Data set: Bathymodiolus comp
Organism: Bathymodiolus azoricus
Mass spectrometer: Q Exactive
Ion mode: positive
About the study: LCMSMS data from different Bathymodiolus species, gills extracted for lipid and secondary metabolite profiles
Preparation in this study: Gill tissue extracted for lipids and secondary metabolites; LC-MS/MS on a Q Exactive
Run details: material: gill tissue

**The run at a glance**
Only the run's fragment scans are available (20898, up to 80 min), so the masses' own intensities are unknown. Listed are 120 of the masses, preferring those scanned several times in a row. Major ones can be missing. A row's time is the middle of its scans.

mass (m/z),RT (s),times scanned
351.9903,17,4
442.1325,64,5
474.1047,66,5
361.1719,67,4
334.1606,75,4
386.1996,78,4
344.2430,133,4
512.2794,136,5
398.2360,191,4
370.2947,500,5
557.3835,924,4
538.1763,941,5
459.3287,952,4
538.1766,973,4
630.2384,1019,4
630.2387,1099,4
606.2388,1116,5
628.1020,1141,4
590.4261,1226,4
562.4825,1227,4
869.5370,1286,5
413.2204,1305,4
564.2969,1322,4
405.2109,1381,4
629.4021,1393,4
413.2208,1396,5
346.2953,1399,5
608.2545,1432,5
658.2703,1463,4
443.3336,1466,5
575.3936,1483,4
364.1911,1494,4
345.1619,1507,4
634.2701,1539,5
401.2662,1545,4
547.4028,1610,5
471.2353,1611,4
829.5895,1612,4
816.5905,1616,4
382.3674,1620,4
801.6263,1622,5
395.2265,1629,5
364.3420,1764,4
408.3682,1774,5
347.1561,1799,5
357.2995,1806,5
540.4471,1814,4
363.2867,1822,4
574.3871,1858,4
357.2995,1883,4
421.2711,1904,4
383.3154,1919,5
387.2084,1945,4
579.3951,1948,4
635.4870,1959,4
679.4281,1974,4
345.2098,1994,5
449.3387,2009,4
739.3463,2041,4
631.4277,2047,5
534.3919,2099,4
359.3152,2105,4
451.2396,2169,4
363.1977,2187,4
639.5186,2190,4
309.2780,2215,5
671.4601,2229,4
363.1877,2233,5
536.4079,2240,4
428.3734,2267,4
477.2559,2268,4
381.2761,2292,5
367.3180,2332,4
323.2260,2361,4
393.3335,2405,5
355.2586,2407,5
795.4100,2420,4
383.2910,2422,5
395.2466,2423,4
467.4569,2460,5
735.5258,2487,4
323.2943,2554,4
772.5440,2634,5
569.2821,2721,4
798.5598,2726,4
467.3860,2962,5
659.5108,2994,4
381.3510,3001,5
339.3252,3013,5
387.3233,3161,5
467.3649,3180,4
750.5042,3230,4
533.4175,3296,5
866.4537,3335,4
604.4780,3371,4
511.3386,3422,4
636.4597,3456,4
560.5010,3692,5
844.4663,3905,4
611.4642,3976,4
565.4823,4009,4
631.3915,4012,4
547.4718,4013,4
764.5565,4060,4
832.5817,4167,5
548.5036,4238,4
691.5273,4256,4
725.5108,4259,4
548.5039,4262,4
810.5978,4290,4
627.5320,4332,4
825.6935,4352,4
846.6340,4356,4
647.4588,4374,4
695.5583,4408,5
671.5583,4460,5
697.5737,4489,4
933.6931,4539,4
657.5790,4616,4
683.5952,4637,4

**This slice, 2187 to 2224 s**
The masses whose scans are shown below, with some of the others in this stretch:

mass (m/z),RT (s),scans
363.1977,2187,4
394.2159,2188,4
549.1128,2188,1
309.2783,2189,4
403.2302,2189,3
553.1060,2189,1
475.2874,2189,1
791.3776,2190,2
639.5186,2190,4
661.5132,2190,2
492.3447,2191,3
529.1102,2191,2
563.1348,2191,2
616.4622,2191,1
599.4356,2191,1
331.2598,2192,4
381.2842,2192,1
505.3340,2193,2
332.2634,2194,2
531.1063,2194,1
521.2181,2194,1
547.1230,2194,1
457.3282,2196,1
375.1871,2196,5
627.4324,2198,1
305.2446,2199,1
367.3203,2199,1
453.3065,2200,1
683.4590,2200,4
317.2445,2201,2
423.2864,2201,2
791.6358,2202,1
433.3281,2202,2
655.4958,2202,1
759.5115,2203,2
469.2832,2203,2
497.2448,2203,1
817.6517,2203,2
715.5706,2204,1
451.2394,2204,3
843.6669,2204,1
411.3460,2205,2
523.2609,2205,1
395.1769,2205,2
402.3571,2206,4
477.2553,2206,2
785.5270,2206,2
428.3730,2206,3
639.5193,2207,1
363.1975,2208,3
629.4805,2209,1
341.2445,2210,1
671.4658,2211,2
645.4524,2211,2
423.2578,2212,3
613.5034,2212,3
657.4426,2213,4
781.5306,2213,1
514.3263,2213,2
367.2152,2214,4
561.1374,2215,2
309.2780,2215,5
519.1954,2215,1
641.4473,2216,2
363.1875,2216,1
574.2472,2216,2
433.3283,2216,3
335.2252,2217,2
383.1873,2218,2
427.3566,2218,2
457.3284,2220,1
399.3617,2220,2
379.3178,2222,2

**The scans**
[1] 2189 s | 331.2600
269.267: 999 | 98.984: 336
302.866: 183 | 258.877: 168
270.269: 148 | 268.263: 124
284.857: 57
Composition C20H36NaO2+; not identified further. This ion alone may not settle the call.

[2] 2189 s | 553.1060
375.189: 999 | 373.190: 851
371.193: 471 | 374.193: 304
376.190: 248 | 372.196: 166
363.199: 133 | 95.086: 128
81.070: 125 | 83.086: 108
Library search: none. No formula scored well. Small ions: 95.086 C7H11+, 83.086 C6H11+, 81.070 C6H9+.

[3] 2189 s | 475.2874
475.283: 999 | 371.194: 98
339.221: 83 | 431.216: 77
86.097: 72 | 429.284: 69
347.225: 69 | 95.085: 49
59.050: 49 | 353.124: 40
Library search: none. No formula scored well. Mass differences fit CH2O2 to 429.284. Small ions: 95.085 C7H11+, 86.097 C5H12N+, 59.050 C3H7O+.

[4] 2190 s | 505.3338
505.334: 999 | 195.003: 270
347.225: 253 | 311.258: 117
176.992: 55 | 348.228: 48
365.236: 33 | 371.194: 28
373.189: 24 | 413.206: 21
Composition C24H50NaO9+; not identified further. This ion alone may not settle the call.

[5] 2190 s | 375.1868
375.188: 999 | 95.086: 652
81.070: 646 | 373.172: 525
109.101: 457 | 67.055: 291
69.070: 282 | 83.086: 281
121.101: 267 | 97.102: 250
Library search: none. Candidate ion formulas, none certain: C14H31O11+, score 0.54; C15H27N4O7+, score 0.39. Top candidate: [M+H]+ of C14H30O11. If C14H31O11+: fragment formulas: 121.101 C9H13+, 109.101 C8H13+, 97.102 C7H13+, 95.086 C7H11+, 83.086 C6H11+, 81.070 C6H9+, 69.070 C5H9+, 67.055 C5H7+.

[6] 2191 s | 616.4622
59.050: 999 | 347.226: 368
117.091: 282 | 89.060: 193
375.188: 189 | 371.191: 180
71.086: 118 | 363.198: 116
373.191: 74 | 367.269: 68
Likely PPG (10), CC(O)COC(C)COC(C)COC(C)COC(C)COC(C)COC(C)COC(C)COC(C)COC(C)CO (C30H62O11, [M+NH4]+). (p = 0.83). Class: Organooxygen compounds.
Fragment ions:
  59.050 C3H7O+
  71.086 C5H11+
  89.060 C4H9O2+ (*COC(C)CO)
  117.091 C6H13O2+
  367.269 C18H39O7+
  375.188 C14H31O11+
Structure candidates for C30H62O11 [M+NH4]+, most likely first:
  PPG (10), CC(O)COC(C)COC(C)COC(C)COC(C)COC(C)COC(C)COC(C)COC(C)COC(C)CO (0.83)
  something else (0.17)

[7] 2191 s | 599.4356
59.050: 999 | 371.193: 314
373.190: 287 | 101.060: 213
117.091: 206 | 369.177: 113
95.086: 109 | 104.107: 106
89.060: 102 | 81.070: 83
Ion C30H63O11+, likely [M+H]+ of C30H62O11; structure open. (p = 0.81). Class: Organooxygen compounds.
Fragment ions:
  59.050 C3H7O+
  81.070 C6H9+
  89.060 C4H9O2+
  95.086 C7H11+
  101.060 C5H9O2+
  117.091 C6H13O2+
  371.193 C15H31O10+
Structure candidates for C30H62O11 [M+H]+, most likely first:
  PPG (10), CC(O)COC(C)COC(C)COC(C)COC(C)COC(C)COC(C)COC(C)COC(C)COC(C)CO (0.24)
  something else (0.76)

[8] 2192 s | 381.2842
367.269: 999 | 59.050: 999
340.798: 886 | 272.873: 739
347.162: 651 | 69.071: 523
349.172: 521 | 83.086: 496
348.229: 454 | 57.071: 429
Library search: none. No formula scored well. Small ions: 83.086 C6H11+, 69.071 C5H9+, 59.050 C3H7O+, 57.071 C4H9+.

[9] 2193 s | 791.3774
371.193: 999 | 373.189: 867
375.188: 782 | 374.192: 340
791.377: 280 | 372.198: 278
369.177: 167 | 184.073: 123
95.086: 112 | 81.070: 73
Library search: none. No formula scored well. Small ions: 95.086 C7H11+, 81.070 C6H9+.

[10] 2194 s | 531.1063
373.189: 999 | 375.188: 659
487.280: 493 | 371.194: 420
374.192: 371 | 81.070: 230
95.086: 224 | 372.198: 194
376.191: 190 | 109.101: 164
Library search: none. No formula scored well. Small ions: 109.101 C8H13+, 95.086 C7H11+, 81.070 C6H9+.

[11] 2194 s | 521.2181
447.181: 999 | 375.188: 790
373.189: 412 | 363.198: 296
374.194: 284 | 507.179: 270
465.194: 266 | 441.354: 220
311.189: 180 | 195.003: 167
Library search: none. No formula scored well.

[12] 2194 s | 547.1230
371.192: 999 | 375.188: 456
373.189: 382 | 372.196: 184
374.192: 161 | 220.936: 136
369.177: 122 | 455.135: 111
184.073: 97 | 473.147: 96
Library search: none. No formula scored well.

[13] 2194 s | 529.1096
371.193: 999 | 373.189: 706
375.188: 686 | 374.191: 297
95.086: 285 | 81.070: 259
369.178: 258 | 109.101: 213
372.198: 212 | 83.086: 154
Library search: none. No formula scored well. Small ions: 109.101 C8H13+, 95.086 C7H11+, 83.086 C6H11+, 81.070 C6H9+.

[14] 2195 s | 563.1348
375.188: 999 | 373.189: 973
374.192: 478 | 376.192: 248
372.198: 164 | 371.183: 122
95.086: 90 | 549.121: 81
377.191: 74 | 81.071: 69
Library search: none. No formula scored well. Small ions: 95.086 C7H11+, 81.071 C6H9+.

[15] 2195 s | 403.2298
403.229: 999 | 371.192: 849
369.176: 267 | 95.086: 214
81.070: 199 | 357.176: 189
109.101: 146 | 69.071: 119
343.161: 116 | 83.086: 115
Reads as metal adduct ion. (p = 0.53)

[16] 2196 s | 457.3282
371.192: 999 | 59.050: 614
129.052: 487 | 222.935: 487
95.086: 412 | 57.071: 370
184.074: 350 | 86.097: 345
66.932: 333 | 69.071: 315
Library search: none. No formula scored well. Small ions: 95.086 C7H11+, 86.097 C5H12N+, 69.071 C5H9+, 59.050 C3H7O+, 57.071 C4H9+.

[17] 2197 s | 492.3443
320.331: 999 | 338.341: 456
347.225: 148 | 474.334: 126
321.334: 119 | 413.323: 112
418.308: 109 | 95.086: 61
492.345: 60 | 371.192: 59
Probably LPE O-20:2, C25H50NO6P, as [M+H]+. (p = 0.85).
Fragment ions:
  95.086 C7H11+
  320.331 C22H42N+
  418.308 C22H45NO4P+ (loss of C3H6O2)
  474.334 C25H49NO5P+ (loss of H2O)
  492.345 C25H51NO6P+ (precursor)

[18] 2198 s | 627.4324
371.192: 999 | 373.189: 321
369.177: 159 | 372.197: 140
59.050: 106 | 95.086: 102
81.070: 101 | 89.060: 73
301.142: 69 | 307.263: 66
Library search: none. No formula scored well. Small ions: 95.086 C7H11+, 89.060 C4H9O2+, 81.070 C6H9+, 59.050 C3H7O+.

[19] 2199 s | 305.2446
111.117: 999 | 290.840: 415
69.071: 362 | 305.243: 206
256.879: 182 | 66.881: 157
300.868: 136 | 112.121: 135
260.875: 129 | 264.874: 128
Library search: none. No formula scored well. Small ions: 111.117 C8H15+, 69.071 C5H9+.

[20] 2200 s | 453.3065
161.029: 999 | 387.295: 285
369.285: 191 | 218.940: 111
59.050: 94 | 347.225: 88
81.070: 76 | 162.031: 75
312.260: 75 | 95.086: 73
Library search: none. No formula scored well. Small ions: 95.086 C7H11+, 81.070 C6H9+, 59.050 C3H7O+.

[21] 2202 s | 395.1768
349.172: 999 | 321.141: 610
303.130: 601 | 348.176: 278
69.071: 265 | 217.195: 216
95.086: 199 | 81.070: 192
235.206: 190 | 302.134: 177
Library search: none. Candidate ion formulas, none certain: C14H27N4O9+, score 0.34. Mass differences fit CH2O2 to 349.172. Small ions: 95.086 C7H11+, 81.070 C6H9+, 69.071 C5H9+.

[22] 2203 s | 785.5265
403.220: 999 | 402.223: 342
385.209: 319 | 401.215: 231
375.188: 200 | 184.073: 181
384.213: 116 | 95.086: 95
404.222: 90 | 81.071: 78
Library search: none. No formula scored well. Small ions: 95.086 C7H11+, 81.071 C6H9+.

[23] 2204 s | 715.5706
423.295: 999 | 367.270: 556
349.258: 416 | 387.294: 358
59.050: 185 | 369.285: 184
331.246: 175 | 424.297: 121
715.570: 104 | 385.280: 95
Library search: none. No formula scored well. Small ions: 59.050 C3H7O+.

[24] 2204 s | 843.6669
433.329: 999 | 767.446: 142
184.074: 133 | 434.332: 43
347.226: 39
A weak lead: MG 22:2, C25H46O4, [2M+Na]+. This ion alone may not settle the call. (p = 0.85).
Fragment ions:
  433.329 C25H46NaO4+

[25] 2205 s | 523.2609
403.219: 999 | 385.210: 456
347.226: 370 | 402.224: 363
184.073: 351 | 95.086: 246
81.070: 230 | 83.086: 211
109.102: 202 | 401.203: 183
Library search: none. No formula scored well. Small ions: 109.102 C8H13+, 95.086 C7H11+, 83.086 C6H11+, 81.070 C6H9+.

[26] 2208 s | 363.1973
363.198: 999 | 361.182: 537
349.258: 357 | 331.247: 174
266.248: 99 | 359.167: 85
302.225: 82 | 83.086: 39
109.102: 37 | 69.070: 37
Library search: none. No formula scored well. Small ions: 109.102 C8H13+, 83.086 C6H11+, 69.070 C5H9+.

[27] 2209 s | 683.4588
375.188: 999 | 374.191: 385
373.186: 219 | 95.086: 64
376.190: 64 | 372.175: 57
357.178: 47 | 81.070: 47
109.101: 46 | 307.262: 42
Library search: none. Candidate ion formulas, none certain: C35H63N4O9+, score 0.09. Small ions: 95.086 C7H11+.

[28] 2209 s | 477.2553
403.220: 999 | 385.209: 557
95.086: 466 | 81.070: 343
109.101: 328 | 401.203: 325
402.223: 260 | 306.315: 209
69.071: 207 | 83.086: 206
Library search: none. No formula scored well. Small ions: 109.101 C8H13+, 95.086 C7H11+, 83.086 C6H11+, 81.070 C6H9+, 69.071 C5H9+.

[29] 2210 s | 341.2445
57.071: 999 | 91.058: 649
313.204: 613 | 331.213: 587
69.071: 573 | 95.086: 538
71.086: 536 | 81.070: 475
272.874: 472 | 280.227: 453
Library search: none. No formula scored well. Small ions: 95.086 C7H11+, 81.070 C6H9+, 71.086 C5H11+, 69.071 C5H9+, 57.071 C4H9+.

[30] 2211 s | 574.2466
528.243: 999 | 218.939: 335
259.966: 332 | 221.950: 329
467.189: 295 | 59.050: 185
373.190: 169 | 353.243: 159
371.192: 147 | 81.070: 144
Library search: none. No formula scored well. Mass differences fit CH2O2 to 528.243. Small ions: 81.070 C6H9+, 59.050 C3H7O+.

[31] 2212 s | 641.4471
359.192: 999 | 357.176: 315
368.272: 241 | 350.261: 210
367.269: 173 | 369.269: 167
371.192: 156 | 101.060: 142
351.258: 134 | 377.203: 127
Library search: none. No formula scored well. Small ions: 101.060 C5H9O2+.

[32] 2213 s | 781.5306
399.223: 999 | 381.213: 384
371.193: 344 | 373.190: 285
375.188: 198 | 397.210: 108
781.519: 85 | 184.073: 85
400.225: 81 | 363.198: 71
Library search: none. No formula scored well.

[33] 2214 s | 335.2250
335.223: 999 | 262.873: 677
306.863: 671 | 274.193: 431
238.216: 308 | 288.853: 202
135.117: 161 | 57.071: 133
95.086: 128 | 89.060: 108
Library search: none. No formula scored well. Small ions: 135.117 C10H15+, 95.086 C7H11+, 89.060 C4H9O2+, 57.071 C4H9+. Commonly read as 89.060 (polyethylene glycol unit), though other structures fit.

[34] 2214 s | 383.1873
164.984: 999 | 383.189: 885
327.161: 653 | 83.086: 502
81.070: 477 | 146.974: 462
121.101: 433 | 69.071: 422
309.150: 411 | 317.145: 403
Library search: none. No formula scored well. Small ions: 121.101 C9H13+, 83.086 C6H11+, 81.070 C6H9+, 69.071 C5H9+.

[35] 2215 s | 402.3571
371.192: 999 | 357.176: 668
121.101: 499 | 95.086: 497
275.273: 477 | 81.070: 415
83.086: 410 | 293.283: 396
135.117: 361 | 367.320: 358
Composition C23H48NO4+; not identified further. (p = 1.00).
Fragment ions:
  81.070 C6H9+
  83.086 C6H11+
  95.086 C7H11+
  121.101 C9H13+
  135.117 C10H15+
  275.273 C20H35+

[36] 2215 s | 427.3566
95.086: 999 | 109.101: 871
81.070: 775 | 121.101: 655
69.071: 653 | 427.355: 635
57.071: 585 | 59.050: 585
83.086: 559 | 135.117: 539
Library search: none. No formula scored well. Small ions: 135.117 C10H15+, 121.101 C9H13+, 109.101 C8H13+, 95.086 C7H11+, 83.086 C6H11+, 81.070 C6H9+, 69.071 C5H9+, 59.050 C3H7O+.

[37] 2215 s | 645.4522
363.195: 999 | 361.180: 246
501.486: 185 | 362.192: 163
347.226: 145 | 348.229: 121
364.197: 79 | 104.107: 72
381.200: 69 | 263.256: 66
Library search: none. No formula scored well. Small ions: 104.107 C5H14NO+.

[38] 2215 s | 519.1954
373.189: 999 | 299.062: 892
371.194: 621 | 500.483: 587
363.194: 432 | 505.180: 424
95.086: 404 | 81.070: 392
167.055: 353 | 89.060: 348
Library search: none. No formula scored well. Small ions: 95.086 C7H11+, 89.060 C4H9O2+, 81.070 C6H9+. Commonly read as 89.060 (polyethylene glycol unit), though other structures fit.

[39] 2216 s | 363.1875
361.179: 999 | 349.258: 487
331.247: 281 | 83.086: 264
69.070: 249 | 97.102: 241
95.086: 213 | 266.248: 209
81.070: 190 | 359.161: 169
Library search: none. No formula scored well. Small ions: 97.102 C7H13+, 95.086 C7H11+, 83.086 C6H11+, 81.070 C6H9+, 69.070 C5H9+.

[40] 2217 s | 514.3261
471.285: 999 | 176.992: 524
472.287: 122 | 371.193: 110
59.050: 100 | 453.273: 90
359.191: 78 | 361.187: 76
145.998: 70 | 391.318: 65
A weak lead: LPE O-20:2, C25H50NO6P, [M+Na]+. (p = 0.68).
Fragment ions:
  59.050 C3H7O+
  145.998 C2H6NNaO3P+
  176.992 C3H7NaO5P+
  391.318 C23H44NaO3+
  453.273 C23H43NaO5P+ (loss of C2H7NO)
  471.285 C23H45NaO6P+ (loss of C2H5N)

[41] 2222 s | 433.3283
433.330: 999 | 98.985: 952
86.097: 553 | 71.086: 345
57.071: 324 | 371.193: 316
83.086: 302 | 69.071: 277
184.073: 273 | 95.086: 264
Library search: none. No formula scored well. Small ions: 95.086 C7H11+, 86.097 C5H12N+, 83.086 C6H11+, 71.086 C5H11+, 69.071 C5H9+, 57.071 C4H9+.

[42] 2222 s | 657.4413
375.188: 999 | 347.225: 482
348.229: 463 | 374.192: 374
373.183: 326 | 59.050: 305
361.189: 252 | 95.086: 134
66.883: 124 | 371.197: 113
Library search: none. No formula scored well. Small ions: 95.086 C7H11+, 59.050 C3H7O+.

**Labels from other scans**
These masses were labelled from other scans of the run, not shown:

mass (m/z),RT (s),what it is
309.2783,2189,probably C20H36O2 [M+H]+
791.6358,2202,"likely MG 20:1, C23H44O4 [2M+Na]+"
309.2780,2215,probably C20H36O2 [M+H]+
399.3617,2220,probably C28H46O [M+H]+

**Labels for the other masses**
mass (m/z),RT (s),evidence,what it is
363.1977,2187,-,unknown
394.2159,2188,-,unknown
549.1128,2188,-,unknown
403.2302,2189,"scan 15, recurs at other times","probably a metal adduct ion (perhaps background, or a peak's tail)"
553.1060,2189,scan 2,unknown
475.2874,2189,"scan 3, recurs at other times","unknown (perhaps background, or a peak's tail)"
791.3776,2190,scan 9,unknown
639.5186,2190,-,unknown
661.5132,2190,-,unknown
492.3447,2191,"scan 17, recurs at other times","likely LPE O-20:2, C25H50NO6P [M+H]+ (perhaps background, or a peak's tail)"
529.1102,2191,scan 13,unknown
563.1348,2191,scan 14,unknown
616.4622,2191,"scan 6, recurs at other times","likely PPG (10), C30H62O11 [M+NH4]+, usually a lab contaminant (perhaps background, or a peak's tail)"
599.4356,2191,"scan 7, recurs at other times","probably C30H62O11 [M+H]+ (perhaps background, or a peak's tail)"
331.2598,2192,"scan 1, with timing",probably [M+Na]+ of the molecule that gives 309.2783 (C20H36O2)
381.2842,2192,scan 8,unknown
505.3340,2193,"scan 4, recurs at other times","probably C24H50NaO9+ (perhaps background, or a peak's tail)"
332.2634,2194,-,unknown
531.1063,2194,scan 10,unknown
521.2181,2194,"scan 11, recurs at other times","unknown (perhaps background, or a peak's tail)"
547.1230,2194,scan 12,unknown
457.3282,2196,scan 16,unknown
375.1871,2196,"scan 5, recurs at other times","unknown (perhaps background, or a peak's tail)"
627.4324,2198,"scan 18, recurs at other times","unknown (perhaps background, or a peak's tail)"
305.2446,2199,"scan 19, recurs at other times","unknown (perhaps background, or a peak's tail)"
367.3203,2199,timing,probably [M+H-H2O]+ of the molecule that gives 791.6358 (likely MG 20:1)
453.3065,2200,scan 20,unknown
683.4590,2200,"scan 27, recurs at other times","unknown (perhaps background, or a peak's tail)"
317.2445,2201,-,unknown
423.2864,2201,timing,probably [M+K]+ of the molecule that gives 791.6358 (likely MG 20:1)
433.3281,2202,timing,probably [M+Na]+ of the molecule that gives 843.6669 (tentatively MG 22:2)
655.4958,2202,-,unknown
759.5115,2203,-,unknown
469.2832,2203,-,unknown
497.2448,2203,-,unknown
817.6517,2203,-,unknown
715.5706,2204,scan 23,unknown
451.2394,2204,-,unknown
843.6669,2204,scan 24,"tentatively MG 22:2, C25H46O4 [2M+Na]+"
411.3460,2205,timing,probably [M+H]+ of the molecule that gives 843.6669 (tentatively MG 22:2)
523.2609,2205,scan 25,unknown
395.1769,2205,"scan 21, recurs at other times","unknown (perhaps background, or a peak's tail)"
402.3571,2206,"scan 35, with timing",probably [M+NH4]+ of the molecule that gives 791.6358 (likely MG 20:1)
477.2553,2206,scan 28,unknown
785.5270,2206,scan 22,unknown
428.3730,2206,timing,probably [M+NH4]+ of the molecule that gives 843.6669 (tentatively MG 22:2)
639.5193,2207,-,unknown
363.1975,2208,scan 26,unknown
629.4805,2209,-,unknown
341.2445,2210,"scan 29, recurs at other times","unknown (perhaps background, or a peak's tail)"
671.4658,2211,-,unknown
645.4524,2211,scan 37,unknown
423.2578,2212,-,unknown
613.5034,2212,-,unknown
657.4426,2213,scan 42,unknown
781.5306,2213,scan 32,unknown
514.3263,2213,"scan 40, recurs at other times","tentatively LPE O-20:2, C25H50NO6P [M+Na]+ (perhaps background, or a peak's tail)"
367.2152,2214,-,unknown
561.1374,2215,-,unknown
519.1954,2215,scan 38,unknown
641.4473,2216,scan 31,unknown
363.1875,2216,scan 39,unknown
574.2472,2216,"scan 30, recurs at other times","unknown (perhaps background, or a peak's tail)"
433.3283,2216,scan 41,unknown
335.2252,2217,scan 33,unknown
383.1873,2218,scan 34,unknown
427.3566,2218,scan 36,unknown
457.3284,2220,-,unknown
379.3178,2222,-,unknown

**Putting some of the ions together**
- At 2189 s, 2 masses probably come from one molecule, C20H36O2: 309.2783 [M+H]+ and 331.2598 [M+Na]+.
- At 2202 s, 4 masses probably come from one molecule, likely MG 20:1 (C23H44O4): 791.6358 [2M+Na]+, 402.3571 [M+NH4]+, 423.2864 [M+K]+ and 367.3203 [M+H-H2O]+.
- At 2204 s, 4 masses probably come from one molecule, tentatively MG 22:2 (C25H46O4): 843.6669 [2M+Na]+, 411.3460 [M+H]+, 433.3281 [M+Na]+ and 428.3730 [M+NH4]+.